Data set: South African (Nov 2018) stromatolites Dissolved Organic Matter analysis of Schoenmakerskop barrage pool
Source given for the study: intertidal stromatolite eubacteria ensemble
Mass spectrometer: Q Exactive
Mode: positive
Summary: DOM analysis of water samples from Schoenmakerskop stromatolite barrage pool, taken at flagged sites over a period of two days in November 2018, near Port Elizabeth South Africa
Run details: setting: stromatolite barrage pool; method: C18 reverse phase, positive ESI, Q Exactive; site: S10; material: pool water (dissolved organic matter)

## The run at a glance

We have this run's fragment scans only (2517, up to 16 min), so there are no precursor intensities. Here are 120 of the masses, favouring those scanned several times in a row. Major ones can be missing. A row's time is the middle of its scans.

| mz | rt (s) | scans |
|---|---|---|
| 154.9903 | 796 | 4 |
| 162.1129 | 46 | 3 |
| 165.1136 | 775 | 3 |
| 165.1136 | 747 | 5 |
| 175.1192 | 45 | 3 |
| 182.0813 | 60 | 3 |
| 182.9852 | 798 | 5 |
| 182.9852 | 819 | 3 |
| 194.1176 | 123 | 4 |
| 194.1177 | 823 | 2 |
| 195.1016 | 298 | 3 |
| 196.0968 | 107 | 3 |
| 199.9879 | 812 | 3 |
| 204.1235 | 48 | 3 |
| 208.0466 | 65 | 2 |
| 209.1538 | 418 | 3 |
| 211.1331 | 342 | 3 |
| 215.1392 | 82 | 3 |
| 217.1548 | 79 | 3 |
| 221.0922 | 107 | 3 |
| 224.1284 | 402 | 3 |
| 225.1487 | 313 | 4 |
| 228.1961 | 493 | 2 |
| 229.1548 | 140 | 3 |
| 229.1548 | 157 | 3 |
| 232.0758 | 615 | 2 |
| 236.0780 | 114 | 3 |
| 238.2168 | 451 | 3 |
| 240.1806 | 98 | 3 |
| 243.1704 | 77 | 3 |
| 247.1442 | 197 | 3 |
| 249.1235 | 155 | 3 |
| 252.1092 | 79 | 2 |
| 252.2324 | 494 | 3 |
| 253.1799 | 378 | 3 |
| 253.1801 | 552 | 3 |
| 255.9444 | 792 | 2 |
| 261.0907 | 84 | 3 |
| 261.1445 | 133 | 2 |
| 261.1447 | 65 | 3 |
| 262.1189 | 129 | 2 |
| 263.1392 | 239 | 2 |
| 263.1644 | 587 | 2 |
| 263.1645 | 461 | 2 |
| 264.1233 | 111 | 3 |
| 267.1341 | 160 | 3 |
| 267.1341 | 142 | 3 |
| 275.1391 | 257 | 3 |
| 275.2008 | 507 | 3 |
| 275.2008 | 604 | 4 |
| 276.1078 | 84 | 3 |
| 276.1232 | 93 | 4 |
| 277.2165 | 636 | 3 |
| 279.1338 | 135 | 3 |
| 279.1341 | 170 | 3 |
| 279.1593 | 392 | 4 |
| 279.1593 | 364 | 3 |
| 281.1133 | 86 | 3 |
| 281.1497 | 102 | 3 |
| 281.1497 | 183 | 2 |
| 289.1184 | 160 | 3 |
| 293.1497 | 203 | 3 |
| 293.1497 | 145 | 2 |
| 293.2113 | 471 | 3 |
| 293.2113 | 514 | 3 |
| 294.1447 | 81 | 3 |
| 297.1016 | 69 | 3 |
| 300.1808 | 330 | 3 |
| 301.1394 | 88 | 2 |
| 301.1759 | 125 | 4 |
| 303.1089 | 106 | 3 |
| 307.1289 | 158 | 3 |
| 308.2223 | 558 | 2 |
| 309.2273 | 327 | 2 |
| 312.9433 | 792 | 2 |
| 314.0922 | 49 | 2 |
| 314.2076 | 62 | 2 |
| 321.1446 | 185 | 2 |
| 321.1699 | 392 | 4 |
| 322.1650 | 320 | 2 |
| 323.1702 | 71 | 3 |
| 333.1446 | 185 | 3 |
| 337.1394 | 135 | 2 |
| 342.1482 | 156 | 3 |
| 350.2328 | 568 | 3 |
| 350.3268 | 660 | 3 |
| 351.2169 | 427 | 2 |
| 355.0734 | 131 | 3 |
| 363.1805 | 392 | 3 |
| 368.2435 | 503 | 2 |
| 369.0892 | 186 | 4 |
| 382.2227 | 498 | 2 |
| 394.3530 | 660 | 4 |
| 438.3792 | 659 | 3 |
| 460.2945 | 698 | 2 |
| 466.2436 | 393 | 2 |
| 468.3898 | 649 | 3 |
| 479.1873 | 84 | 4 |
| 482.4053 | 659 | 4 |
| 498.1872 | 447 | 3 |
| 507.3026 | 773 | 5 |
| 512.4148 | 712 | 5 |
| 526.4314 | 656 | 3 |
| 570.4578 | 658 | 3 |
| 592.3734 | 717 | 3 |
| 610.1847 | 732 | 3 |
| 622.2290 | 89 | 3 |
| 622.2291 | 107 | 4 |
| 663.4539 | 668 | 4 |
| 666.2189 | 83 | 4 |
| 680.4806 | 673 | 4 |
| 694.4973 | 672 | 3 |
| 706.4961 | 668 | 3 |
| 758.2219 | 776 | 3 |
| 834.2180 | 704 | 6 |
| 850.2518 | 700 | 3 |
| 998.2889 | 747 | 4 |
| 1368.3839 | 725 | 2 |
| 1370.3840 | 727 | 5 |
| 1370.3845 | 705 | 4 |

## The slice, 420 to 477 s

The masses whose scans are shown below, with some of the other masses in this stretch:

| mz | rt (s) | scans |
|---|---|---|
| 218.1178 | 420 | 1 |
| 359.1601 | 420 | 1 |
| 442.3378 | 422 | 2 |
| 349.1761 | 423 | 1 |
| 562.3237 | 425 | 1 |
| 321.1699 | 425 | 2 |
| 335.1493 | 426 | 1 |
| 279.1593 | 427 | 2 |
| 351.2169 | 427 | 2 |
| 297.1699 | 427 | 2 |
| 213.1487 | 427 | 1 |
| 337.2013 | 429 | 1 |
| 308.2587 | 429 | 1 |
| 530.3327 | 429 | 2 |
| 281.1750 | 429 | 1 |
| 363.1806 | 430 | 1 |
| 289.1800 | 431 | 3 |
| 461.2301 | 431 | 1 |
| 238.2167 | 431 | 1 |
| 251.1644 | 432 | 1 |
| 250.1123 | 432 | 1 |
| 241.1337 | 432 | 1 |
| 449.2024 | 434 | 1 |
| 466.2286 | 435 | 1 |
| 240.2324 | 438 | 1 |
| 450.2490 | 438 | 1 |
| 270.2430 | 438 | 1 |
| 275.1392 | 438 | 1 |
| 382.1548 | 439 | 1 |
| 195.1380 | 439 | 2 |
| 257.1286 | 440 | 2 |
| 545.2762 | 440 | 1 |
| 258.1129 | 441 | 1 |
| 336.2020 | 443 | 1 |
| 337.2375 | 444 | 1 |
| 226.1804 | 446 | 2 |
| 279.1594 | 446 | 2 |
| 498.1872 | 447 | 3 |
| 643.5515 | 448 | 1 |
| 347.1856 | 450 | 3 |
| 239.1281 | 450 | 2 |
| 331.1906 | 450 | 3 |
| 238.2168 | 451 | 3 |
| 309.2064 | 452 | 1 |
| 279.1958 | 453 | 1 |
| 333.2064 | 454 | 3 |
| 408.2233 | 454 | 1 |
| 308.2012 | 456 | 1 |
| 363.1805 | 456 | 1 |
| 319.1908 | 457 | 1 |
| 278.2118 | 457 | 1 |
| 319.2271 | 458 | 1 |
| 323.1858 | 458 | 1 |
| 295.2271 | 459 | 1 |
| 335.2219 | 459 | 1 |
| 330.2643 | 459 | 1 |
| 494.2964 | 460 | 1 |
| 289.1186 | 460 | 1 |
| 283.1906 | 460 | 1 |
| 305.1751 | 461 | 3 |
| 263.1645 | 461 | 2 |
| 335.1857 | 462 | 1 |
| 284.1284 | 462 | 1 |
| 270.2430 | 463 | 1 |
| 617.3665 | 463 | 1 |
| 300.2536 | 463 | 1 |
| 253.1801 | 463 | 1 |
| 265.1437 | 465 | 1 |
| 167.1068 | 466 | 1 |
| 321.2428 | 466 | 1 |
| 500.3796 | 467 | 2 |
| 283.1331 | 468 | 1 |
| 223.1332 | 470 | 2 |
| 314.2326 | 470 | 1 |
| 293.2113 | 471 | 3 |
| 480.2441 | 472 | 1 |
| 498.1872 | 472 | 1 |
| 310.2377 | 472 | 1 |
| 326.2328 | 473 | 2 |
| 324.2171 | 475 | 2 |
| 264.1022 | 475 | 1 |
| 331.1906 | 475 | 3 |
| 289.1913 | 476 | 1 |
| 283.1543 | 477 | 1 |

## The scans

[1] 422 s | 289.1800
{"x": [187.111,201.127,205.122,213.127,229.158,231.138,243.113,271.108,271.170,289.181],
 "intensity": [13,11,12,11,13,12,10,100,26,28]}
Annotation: Ion formula C18H25O3+; adduct and structure open.

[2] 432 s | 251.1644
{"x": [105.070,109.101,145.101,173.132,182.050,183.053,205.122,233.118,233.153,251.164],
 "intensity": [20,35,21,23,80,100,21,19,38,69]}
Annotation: Ion C15H23O3+, likely [M+H]+ of C15H22O3; structure open. Estimated probability 0.94.
Assigned peaks: 105.070 = C8H9+ | 109.101 = C8H13+ | 145.101 = C11H13+ | 173.132 = C13H17+ (loss of C2H6O3) | 205.122 = C13H17O2+ (loss of C2H6O) | 233.153 = C15H21O2+ (loss of H2O) | 251.164 = C15H23O3+ precursor

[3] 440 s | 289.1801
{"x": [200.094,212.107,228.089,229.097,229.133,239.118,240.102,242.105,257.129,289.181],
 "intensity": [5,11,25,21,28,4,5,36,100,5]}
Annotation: Likely calcium adduct ion: CaC12H29N2O3+. Estimated probability 0.58.

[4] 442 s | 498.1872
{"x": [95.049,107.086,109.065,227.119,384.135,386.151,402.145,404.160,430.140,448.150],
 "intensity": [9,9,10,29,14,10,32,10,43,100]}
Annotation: By mass alone: 109.065 C7H9O+, 107.086 C8H11+, 95.049 C6H7O+.

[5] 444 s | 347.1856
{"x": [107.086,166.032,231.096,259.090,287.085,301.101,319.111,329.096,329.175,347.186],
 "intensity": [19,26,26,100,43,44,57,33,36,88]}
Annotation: Ion formula C20H27O5+; adduct and structure open.

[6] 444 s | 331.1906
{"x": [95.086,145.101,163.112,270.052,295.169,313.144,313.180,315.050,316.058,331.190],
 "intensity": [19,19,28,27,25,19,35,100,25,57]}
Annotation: Ion formula C20H27O4+; adduct and structure open. Estimated probability 0.99.
Assigned peaks: 95.086 = C7H11+ | 145.101 = C11H13+ | 163.112 = C11H15O+ | 295.169 = C20H23O2+ (loss of 2 H2O) | 313.180 = C20H25O3+ (loss of H2O) | 331.190 = C20H27O4+ precursor

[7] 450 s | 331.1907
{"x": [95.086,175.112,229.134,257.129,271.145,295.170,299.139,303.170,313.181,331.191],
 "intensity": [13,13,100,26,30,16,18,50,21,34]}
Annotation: Best ion formula, uncertain: C20H27O4+. Much of the strong signal is not assigned to this ion.

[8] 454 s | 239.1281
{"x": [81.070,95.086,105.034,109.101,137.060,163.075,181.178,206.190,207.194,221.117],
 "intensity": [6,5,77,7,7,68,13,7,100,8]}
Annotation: Ion C13H19O4+, likely [M+H]+ of C13H18O4; structure open. Estimated probability 0.98. Likely class: Benzene and substituted derivatives.
Assigned peaks: 81.070 = C6H9+ | 95.086 = C7H11+ | 105.034 = C7H5O+ | 109.101 = C8H13+ | 137.060 = C8H9O2+ | 163.075 = C10H11O2+ (loss of C3H8O2) | 221.117 = C13H17O3+ (loss of H2O)

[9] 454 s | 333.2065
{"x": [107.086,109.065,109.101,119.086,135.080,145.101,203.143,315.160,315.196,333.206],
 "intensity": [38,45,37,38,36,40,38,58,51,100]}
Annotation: Ion formula C20H29O4+; adduct and structure open. Estimated probability 1.00.
Assigned peaks: 107.086 = C8H11+ | 109.065 = C7H9O+ | 109.101 = C8H13+ | 119.086 = C9H11+ | 135.080 = C9H11O+ | 145.101 = C11H13+ | 203.143 = C14H19O+ | 315.196 = C20H27O3+ (loss of H2O) | 333.206 = C20H29O4+ precursor

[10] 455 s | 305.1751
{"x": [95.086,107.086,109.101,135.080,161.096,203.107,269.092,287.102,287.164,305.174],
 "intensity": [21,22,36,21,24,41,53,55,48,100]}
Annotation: Ion formula C18H25O4+; adduct and structure open. Estimated probability 1.00.
Assigned peaks: 95.086 = C7H11+ | 107.086 = C8H11+ | 109.101 = C8H13+ | 135.080 = C9H11O+ | 161.096 = C11H13O+ | 203.107 = C13H15O2+ | 287.164 = C18H23O3+ (loss of H2O) | 305.174 = C18H25O4+ precursor

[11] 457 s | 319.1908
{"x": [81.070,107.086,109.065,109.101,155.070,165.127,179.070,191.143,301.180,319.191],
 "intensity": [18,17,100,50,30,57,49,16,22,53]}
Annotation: Ion formula C19H27O4+; adduct and structure open. Estimated probability 0.99.
Assigned peaks: 81.070 = C6H9+ | 107.086 = C8H11+ | 109.065 = C7H9O+ | 109.101 = C8H13+ | 155.070 = C8H11O3+ | 165.127 = C11H17O+ | 179.070 = C10H11O3+ | 191.143 = C13H19O+ | 301.180 = C19H25O3+ (loss of H2O) | 319.191 = C19H27O4+ precursor

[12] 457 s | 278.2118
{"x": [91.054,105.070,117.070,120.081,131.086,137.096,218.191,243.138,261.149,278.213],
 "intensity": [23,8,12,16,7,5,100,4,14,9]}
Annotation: Ion C17H28NO2+, likely [M+H]+ of C17H27NO2; structure open. Estimated probability 0.97.
Assigned peaks: 91.054 = C7H7+ | 105.070 = C8H9+ | 117.070 = C9H9+ | 120.081 = C8H10N+ | 131.086 = C10H11+ | 137.096 = C9H13O+ | 218.191 = C15H24N+ (loss of C2H4O2) | 278.213 = C17H28NO2+ precursor

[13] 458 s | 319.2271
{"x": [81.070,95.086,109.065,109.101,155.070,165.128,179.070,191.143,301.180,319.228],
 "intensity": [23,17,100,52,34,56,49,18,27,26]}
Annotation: Ion formula C20H31O3+; adduct and structure open. Estimated probability 1.00.
Assigned peaks: 81.070 = C6H9+ | 95.086 = C7H11+ | 109.065 = C7H9O+ | 109.101 = C8H13+ | 155.070 = C8H11O3+ | 165.128 = C11H17O+ | 179.070 = C10H11O3+ | 191.143 = C13H19O+ | 319.228 = C20H31O3+ precursor

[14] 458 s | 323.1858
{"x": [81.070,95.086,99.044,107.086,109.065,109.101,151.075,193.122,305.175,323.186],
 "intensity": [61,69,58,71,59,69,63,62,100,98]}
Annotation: Ion formula C18H27O5+; adduct and structure open. Estimated probability 0.99.
Assigned peaks: 81.070 = C6H9+ | 95.086 = C7H11+ | 99.044 = C5H7O2+ | 107.086 = C8H11+ | 109.065 = C7H9O+ | 109.101 = C8H13+ | 151.075 = C9H11O2+ | 193.122 = C12H17O2+ | 305.175 = C18H25O4+ (loss of H2O) | 323.186 = C18H27O5+ precursor

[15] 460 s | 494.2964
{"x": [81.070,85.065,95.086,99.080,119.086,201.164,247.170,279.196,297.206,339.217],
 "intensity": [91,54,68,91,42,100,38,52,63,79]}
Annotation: Ion C23H44NO10+, likely [M+NH4]+ of C23H40O10; structure open. Estimated probability 0.93.
Assigned peaks: 81.070 = C6H9+ | 85.065 = C5H9O+ | 95.086 = C7H11+ | 99.080 = C6H11O+ | 119.086 = C9H11+ | 201.164 = C15H21+ | 247.170 = C16H23O2+ | 297.206 = C17H29O4+

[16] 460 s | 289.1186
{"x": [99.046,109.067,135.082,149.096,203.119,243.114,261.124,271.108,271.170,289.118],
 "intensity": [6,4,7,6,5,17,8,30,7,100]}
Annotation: Ion C15H17N2O4+, likely [M+H]+ of C15H16N2O4; structure open. Estimated probability 0.91.
Assigned peaks: 149.096 = C10H13O+ | 203.119 = C12H15N2O+ (loss of C3H2O3) | 261.124 = C14H17N2O3+ (loss of CO) | 271.108 = C15H15N2O3+ (loss of H2O) | 289.118 = C15H17N2O4+ precursor

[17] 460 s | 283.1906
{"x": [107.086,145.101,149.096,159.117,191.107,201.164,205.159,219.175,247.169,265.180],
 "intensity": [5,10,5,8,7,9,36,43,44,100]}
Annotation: Ion C16H27O4+, likely [M+H]+ of C16H26O4; structure open. Estimated probability 0.98.
Assigned peaks: 107.086 = C8H11+ | 145.101 = C11H13+ | 149.096 = C10H13O+ | 201.164 = C15H21+ | 205.159 = C14H21O+ (loss of C2H6O3) | 219.175 = C15H23O+ (loss of CH2O2 + H2O) | 247.169 = C16H23O2+ (loss of 2 H2O) | 265.180 = C16H25O3+ (loss of H2O)

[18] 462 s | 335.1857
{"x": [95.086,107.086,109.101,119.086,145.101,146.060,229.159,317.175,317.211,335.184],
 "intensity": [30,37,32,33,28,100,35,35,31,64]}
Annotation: Ion C19H27O5+, likely [M+H]+ of C19H26O5; structure open. Estimated probability 0.78.
Assigned peaks: 95.086 = C7H11+ | 107.086 = C8H11+ | 109.101 = C8H13+ | 119.086 = C9H11+ | 145.101 = C11H13+ | 229.159 = C16H21O+ | 317.175 = C19H25O4+ (loss of H2O) | 335.184 = C19H27O5+ precursor

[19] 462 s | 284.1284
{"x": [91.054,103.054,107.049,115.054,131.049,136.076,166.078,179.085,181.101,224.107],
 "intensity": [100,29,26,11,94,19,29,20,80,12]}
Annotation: Ion C17H18NO3+, likely [M+H]+ of C17H17NO3; structure open. Estimated probability 0.94.
Assigned peaks: 91.054 = C7H7+ | 103.054 = C8H7+ | 107.049 = C7H7O+ | 115.054 = C9H7+ | 131.049 = C9H7O+ | 136.076 = C8H10NO+ | 166.078 = C13H10+• | 179.085 = C14H11+ | 181.101 = C14H13+ | 224.107 = C15H14NO+ (loss of C2H4O2)

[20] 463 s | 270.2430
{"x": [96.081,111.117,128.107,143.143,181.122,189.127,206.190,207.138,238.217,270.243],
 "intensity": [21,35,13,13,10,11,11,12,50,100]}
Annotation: Ion formula C16H32NO2+; adduct and structure open. Estimated probability 0.99.
Assigned peaks: 96.081 = C6H10N+ | 111.117 = C8H15+ | 128.107 = C7H14NO+ | 143.143 = C9H19O+ | 206.190 = C14H24N+ | 238.217 = C15H28NO+ (loss of CH4O) | 270.243 = C16H32NO2+ precursor

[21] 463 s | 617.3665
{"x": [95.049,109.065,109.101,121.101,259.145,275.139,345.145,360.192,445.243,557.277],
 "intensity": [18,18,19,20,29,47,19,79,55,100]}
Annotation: Best ion formula, uncertain: C31H49N6O7+. The call may need more than this one scan. Estimated probability 0.62.
Assigned peaks: 95.049 = C6H7O+ | 109.065 = C7H9O+ | 109.101 = C8H13+ | 275.139 = C15H19N2O3+ | 345.145 = C18H21N2O5+ | 360.192 = C19H26N3O4+

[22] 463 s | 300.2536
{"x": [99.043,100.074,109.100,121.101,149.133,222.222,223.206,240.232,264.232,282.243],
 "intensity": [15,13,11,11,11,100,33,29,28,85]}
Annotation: A weak lead: Cer 17:1;O2, C17H33NO3, [M+H]+. Estimated probability 0.56.
Assigned peaks: 149.133 = C11H17+ | 222.222 = C15H28N+ (loss of C2H6O3) | 223.206 = C15H27O+ (loss of C2H7NO2) | 240.232 = C15H30NO+ (loss of C2H4O2) | 264.232 = C17H30NO+ (loss of 2 H2O) | 282.243 = C17H32NO2+ (loss of H2O)

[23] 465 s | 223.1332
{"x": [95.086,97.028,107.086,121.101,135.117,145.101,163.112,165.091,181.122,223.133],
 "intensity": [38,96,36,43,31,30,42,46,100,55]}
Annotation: Ion formula C13H19O3+; adduct and structure open. May be an in-source fragment. Estimated probability 0.99.
Assigned peaks: 95.086 = C7H11+ | 97.028 = C5H5O2+ | 107.086 = C8H11+ | 135.117 = C10H15+ (loss of C3H4O3) | 145.101 = C11H13+ (loss of C2H6O3) | 163.112 = C11H15O+ (loss of C2H4O2) | 165.091 = C10H13O2+ (loss of C3H6O) | 181.122 = C11H17O2+ (loss of C2H2O) | 223.133 = C13H19O3+ precursor

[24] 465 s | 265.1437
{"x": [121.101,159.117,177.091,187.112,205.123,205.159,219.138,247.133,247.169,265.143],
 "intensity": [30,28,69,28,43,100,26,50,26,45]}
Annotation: Ion formula C15H21O4+; adduct and structure open. Estimated probability 1.00.
Assigned peaks: 159.117 = C12H15+ | 177.091 = C11H13O2+ (loss of C4H8O2) | 187.112 = C13H15O+ (loss of C2H6O3) | 205.123 = C13H17O2+ (loss of C2H4O2) | 219.138 = C14H19O2+ (loss of CH2O2) | 247.133 = C15H19O3+ (loss of H2O) | 265.143 = C15H21O4+ precursor

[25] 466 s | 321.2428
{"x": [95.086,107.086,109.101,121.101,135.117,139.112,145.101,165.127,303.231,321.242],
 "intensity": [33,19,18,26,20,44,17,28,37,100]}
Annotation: Ion C20H33O3+, likely [M+H]+ of C20H32O3; structure open. Estimated probability 0.76.
Assigned peaks: 95.086 = C7H11+ | 107.086 = C8H11+ | 109.101 = C8H13+ | 135.117 = C10H15+ | 139.112 = C9H15O+ | 145.101 = C11H13+ | 165.127 = C11H17O+ | 303.231 = C20H31O2+ (loss of H2O) | 321.242 = C20H33O3+ precursor

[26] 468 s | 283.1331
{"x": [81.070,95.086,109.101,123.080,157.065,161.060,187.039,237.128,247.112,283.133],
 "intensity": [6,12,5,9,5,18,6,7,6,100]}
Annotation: Ion formula C18H19O3+; adduct and structure open. Estimated probability 0.99.
Assigned peaks: 81.070 = C6H9+ | 95.086 = C7H11+ | 109.101 = C8H13+ | 123.080 = C8H11O+ | 157.065 = C11H9O+ | 161.060 = C10H9O2+ | 187.039 = C11H7O3+ (loss of C7H12) | 237.128 = C17H17O+ (loss of CH2O2) | 247.112 = C18H15O+ (loss of 2 H2O) | 283.133 = C18H19O3+ precursor

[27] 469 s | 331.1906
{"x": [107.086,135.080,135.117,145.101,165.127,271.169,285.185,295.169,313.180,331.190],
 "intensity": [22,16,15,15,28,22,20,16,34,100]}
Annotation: Ion formula C20H27O4+; adduct and structure open. Estimated probability 1.00.
Assigned peaks: 107.086 = C8H11+ | 135.080 = C9H11O+ | 135.117 = C10H15+ | 145.101 = C11H13+ | 165.127 = C11H17O+ | 271.169 = C18H23O2+ (loss of C2H4O2) | 285.185 = C19H25O2+ (loss of CH2O2) | 295.169 = C20H23O2+ (loss of 2 H2O) | 313.180 = C20H25O3+ (loss of H2O) | 331.190 = C20H27O4+ precursor

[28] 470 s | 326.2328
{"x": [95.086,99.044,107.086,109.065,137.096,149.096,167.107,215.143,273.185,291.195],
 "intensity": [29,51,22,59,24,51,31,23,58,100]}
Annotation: Ion formula C18H32NO4+; adduct and structure open. Estimated probability 1.00.
Assigned peaks: 95.086 = C7H11+ | 99.044 = C5H7O2+ | 107.086 = C8H11+ | 109.065 = C7H9O+ | 137.096 = C9H13O+ | 149.096 = C10H13O+ | 167.107 = C10H15O2+ | 215.143 = C15H19O+ | 273.185 = C18H25O2+ (loss of 2 H2O + NH3) | 291.195 = C18H27O3+ (loss of H2O + NH3)

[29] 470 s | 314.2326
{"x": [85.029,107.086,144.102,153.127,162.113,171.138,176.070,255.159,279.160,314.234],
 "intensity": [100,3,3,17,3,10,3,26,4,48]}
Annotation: Fragments are those of a acylcarnitine. Mass fits CAR 10:1, C17H31NO4, as [M+H]+.
Assigned peaks: 85.029 = C4H5O2+ | 153.127 = C10H17O+ | 171.138 = C10H19O2+ | 255.159 = C14H23O4+ (loss of C3H9N) | 314.234 = C17H32NO4+ precursor

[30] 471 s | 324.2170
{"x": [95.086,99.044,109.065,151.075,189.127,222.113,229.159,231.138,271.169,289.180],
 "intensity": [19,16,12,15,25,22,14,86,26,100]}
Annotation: Ion formula C18H30NO4+; adduct and structure open. Estimated probability 1.00.
Assigned peaks: 95.086 = C7H11+ | 99.044 = C5H7O2+ | 109.065 = C7H9O+ | 151.075 = C9H11O2+ | 189.127 = C13H17O+ | 222.113 = C12H16NO3+ | 229.159 = C16H21O+ | 231.138 = C15H19O2+ | 271.169 = C18H23O2+ (loss of 2 H2O + NH3) | 289.180 = C18H25O3+ (loss of H2O + NH3)

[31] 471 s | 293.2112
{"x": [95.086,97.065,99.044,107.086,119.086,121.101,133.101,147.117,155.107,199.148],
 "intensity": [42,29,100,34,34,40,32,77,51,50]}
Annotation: Ion formula C18H29O3+; adduct and structure open. Estimated probability 1.00.
Assigned peaks: 95.086 = C7H11+ | 97.065 = C6H9O+ | 99.044 = C5H7O2+ | 107.086 = C8H11+ | 119.086 = C9H11+ | 133.101 = C10H13+ | 147.117 = C11H15+ | 155.107 = C9H15O2+ | 199.148 = C15H19+

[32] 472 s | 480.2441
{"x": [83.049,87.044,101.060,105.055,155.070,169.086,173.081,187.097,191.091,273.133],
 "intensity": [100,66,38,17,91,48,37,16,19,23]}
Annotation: Ion C21H38NO11+, likely [M+NH4]+ of C21H34O11; structure open. Estimated probability 1.00. Likely class: Carboxylic acids and derivatives.
Assigned peaks: 83.049 = C5H7O+ | 87.044 = C4H7O2+ | 101.060 = C5H9O2+ | 105.055 = C4H9O3+ | 155.070 = C8H11O3+ | 169.086 = C9H13O3+ | 173.081 = C8H13O4+ | 187.097 = C9H15O4+ | 191.091 = C8H15O5+ | 273.133 = C13H21O6+

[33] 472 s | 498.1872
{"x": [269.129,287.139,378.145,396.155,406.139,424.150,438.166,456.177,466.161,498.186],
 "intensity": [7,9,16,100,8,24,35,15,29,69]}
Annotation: Ion C25H28N3O8+, likely [M+H]+ of C25H27N3O8; structure open. Estimated probability 0.96.
Assigned peaks: 269.129 = C16H17N2O2+ | 287.139 = C16H19N2O3+ | 378.145 = C21H20N3O4+ | 396.155 = C21H22N3O5+ | 406.139 = C22H20N3O5+ (loss of C3H8O3) | 424.150 = C22H22N3O6+ (loss of C3H6O2) | 438.166 = C23H24N3O6+ (loss of C2H4O2) | 456.177 = C23H26N3O7+ (loss of C2H2O) | 466.161 = C24H24N3O7+ (loss of CH4O) | 498.186 = C25H28N3O8+ precursor

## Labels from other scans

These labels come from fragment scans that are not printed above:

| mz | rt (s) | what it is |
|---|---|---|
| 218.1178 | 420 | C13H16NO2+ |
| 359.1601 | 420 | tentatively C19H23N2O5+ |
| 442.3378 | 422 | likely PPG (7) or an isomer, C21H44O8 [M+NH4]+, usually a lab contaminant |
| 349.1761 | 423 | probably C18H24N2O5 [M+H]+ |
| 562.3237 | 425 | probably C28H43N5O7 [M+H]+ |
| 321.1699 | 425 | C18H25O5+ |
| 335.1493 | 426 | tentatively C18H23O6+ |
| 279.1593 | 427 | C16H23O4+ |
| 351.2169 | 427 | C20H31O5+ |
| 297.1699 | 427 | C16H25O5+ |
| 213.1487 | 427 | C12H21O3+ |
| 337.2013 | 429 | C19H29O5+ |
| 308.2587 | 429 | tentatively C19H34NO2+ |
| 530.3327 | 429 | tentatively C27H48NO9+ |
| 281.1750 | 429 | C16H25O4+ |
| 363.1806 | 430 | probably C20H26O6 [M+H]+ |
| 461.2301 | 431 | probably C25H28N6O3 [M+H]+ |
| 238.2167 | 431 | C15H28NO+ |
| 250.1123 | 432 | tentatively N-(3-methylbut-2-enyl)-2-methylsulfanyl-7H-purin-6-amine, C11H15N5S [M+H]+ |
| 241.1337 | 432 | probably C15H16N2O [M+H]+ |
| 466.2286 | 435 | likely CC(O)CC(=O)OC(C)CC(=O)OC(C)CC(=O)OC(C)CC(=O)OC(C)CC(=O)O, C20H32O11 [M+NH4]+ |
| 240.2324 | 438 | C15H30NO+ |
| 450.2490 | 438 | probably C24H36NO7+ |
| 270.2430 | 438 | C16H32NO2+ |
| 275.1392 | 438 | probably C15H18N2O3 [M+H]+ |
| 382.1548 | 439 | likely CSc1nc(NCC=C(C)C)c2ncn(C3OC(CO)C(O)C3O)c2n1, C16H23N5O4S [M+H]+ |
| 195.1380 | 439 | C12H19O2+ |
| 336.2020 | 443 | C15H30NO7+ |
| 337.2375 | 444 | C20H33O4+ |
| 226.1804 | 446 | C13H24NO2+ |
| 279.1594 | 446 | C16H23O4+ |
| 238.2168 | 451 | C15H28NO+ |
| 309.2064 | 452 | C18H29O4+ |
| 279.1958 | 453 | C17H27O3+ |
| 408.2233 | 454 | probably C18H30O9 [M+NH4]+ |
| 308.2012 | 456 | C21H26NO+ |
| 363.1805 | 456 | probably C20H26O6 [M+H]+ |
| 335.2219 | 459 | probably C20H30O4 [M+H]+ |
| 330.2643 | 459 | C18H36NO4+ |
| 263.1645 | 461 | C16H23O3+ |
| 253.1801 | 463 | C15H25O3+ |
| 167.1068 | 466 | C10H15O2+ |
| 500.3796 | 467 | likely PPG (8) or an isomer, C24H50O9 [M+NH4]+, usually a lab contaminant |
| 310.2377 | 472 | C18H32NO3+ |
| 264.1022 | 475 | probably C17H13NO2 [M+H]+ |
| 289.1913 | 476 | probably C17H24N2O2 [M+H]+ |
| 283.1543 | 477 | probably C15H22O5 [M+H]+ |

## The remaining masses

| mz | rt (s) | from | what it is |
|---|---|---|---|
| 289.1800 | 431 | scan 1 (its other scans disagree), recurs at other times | probably C18H25O3+ (perhaps background, or a peak's tail) |
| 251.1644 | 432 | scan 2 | probably C15H22O3 [M+H]+ |
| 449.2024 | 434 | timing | probably [M+H]+ of the molecule that gives 466.2286 (C20H32O11) |
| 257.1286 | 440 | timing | probably [M+H-H2O]+ of the molecule that gives 275.1392 (C15H18N2O3) |
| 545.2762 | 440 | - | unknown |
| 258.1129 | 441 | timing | probably [M+H-NH3]+ of the molecule that gives 275.1392 (C15H18N2O3) |
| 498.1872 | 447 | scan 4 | unknown |
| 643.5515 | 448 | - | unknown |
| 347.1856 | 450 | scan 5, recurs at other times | probably C20H27O5+ (perhaps background, or a peak's tail) |
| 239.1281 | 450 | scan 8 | probably C13H18O4 [M+H]+ |
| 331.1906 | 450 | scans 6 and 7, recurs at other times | C20H27O4+ (perhaps background, or a peak's tail) |
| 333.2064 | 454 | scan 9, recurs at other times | C20H29O4+ (perhaps background, or a peak's tail) |
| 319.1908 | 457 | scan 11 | C19H27O4+ |
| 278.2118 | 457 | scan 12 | probably C17H27NO2 [M+H]+ |
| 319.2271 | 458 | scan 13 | C20H31O3+ |
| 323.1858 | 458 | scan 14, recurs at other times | C18H27O5+ (perhaps background, or a peak's tail) |
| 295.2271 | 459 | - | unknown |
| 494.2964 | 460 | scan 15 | probably C23H40O10 [M+NH4]+ |
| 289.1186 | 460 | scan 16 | probably C15H16N2O4 [M+H]+ |
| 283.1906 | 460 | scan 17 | probably C16H26O4 [M+H]+ |
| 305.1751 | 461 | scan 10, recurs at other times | C18H25O4+ (perhaps background, or a peak's tail) |
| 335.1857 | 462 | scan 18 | probably C19H26O5 [M+H]+ |
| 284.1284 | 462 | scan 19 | probably C17H17NO3 [M+H]+ |
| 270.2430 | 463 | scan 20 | C16H32NO2+ |
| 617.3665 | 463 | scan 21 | tentatively C31H49N6O7+ |
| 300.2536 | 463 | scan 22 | tentatively Cer 17:1;O2, C17H33NO3 [M+H]+ |
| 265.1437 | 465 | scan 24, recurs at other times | C15H21O4+ (perhaps background, or a peak's tail) |
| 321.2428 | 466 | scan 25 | probably C20H32O3 [M+H]+ |
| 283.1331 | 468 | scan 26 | C18H19O3+ |
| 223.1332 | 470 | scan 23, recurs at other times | C13H19O3+ (perhaps background, or a peak's tail) |
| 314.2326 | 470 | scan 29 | CAR 10:1, C17H31NO4 [M+H]+ |
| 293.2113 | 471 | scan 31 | C18H29O3+ |
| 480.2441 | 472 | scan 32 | probably C21H34O11 [M+NH4]+ |
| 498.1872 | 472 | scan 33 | probably C25H27N3O8 [M+H]+ |
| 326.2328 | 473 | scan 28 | C18H32NO4+ |
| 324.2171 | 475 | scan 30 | C18H30NO4+ |
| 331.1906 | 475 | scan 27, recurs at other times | C20H27O4+ (perhaps background, or a peak's tail) |

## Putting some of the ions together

- At 435 s, 2 masses probably come from one molecule, likely CC(O)CC(=O)OC(C)CC(=O)OC(C)CC(=O)OC(C)CC(=O)OC(C)CC(=O)O (C20H32O11): 466.2286 [M+NH4]+ and 449.2024 [M+H]+.
- At 438 s, 3 masses probably come from one molecule, C15H18N2O3: 275.1392 [M+H]+, 257.1286 [M+H-H2O]+ and 258.1129 [M+H-NH3]+.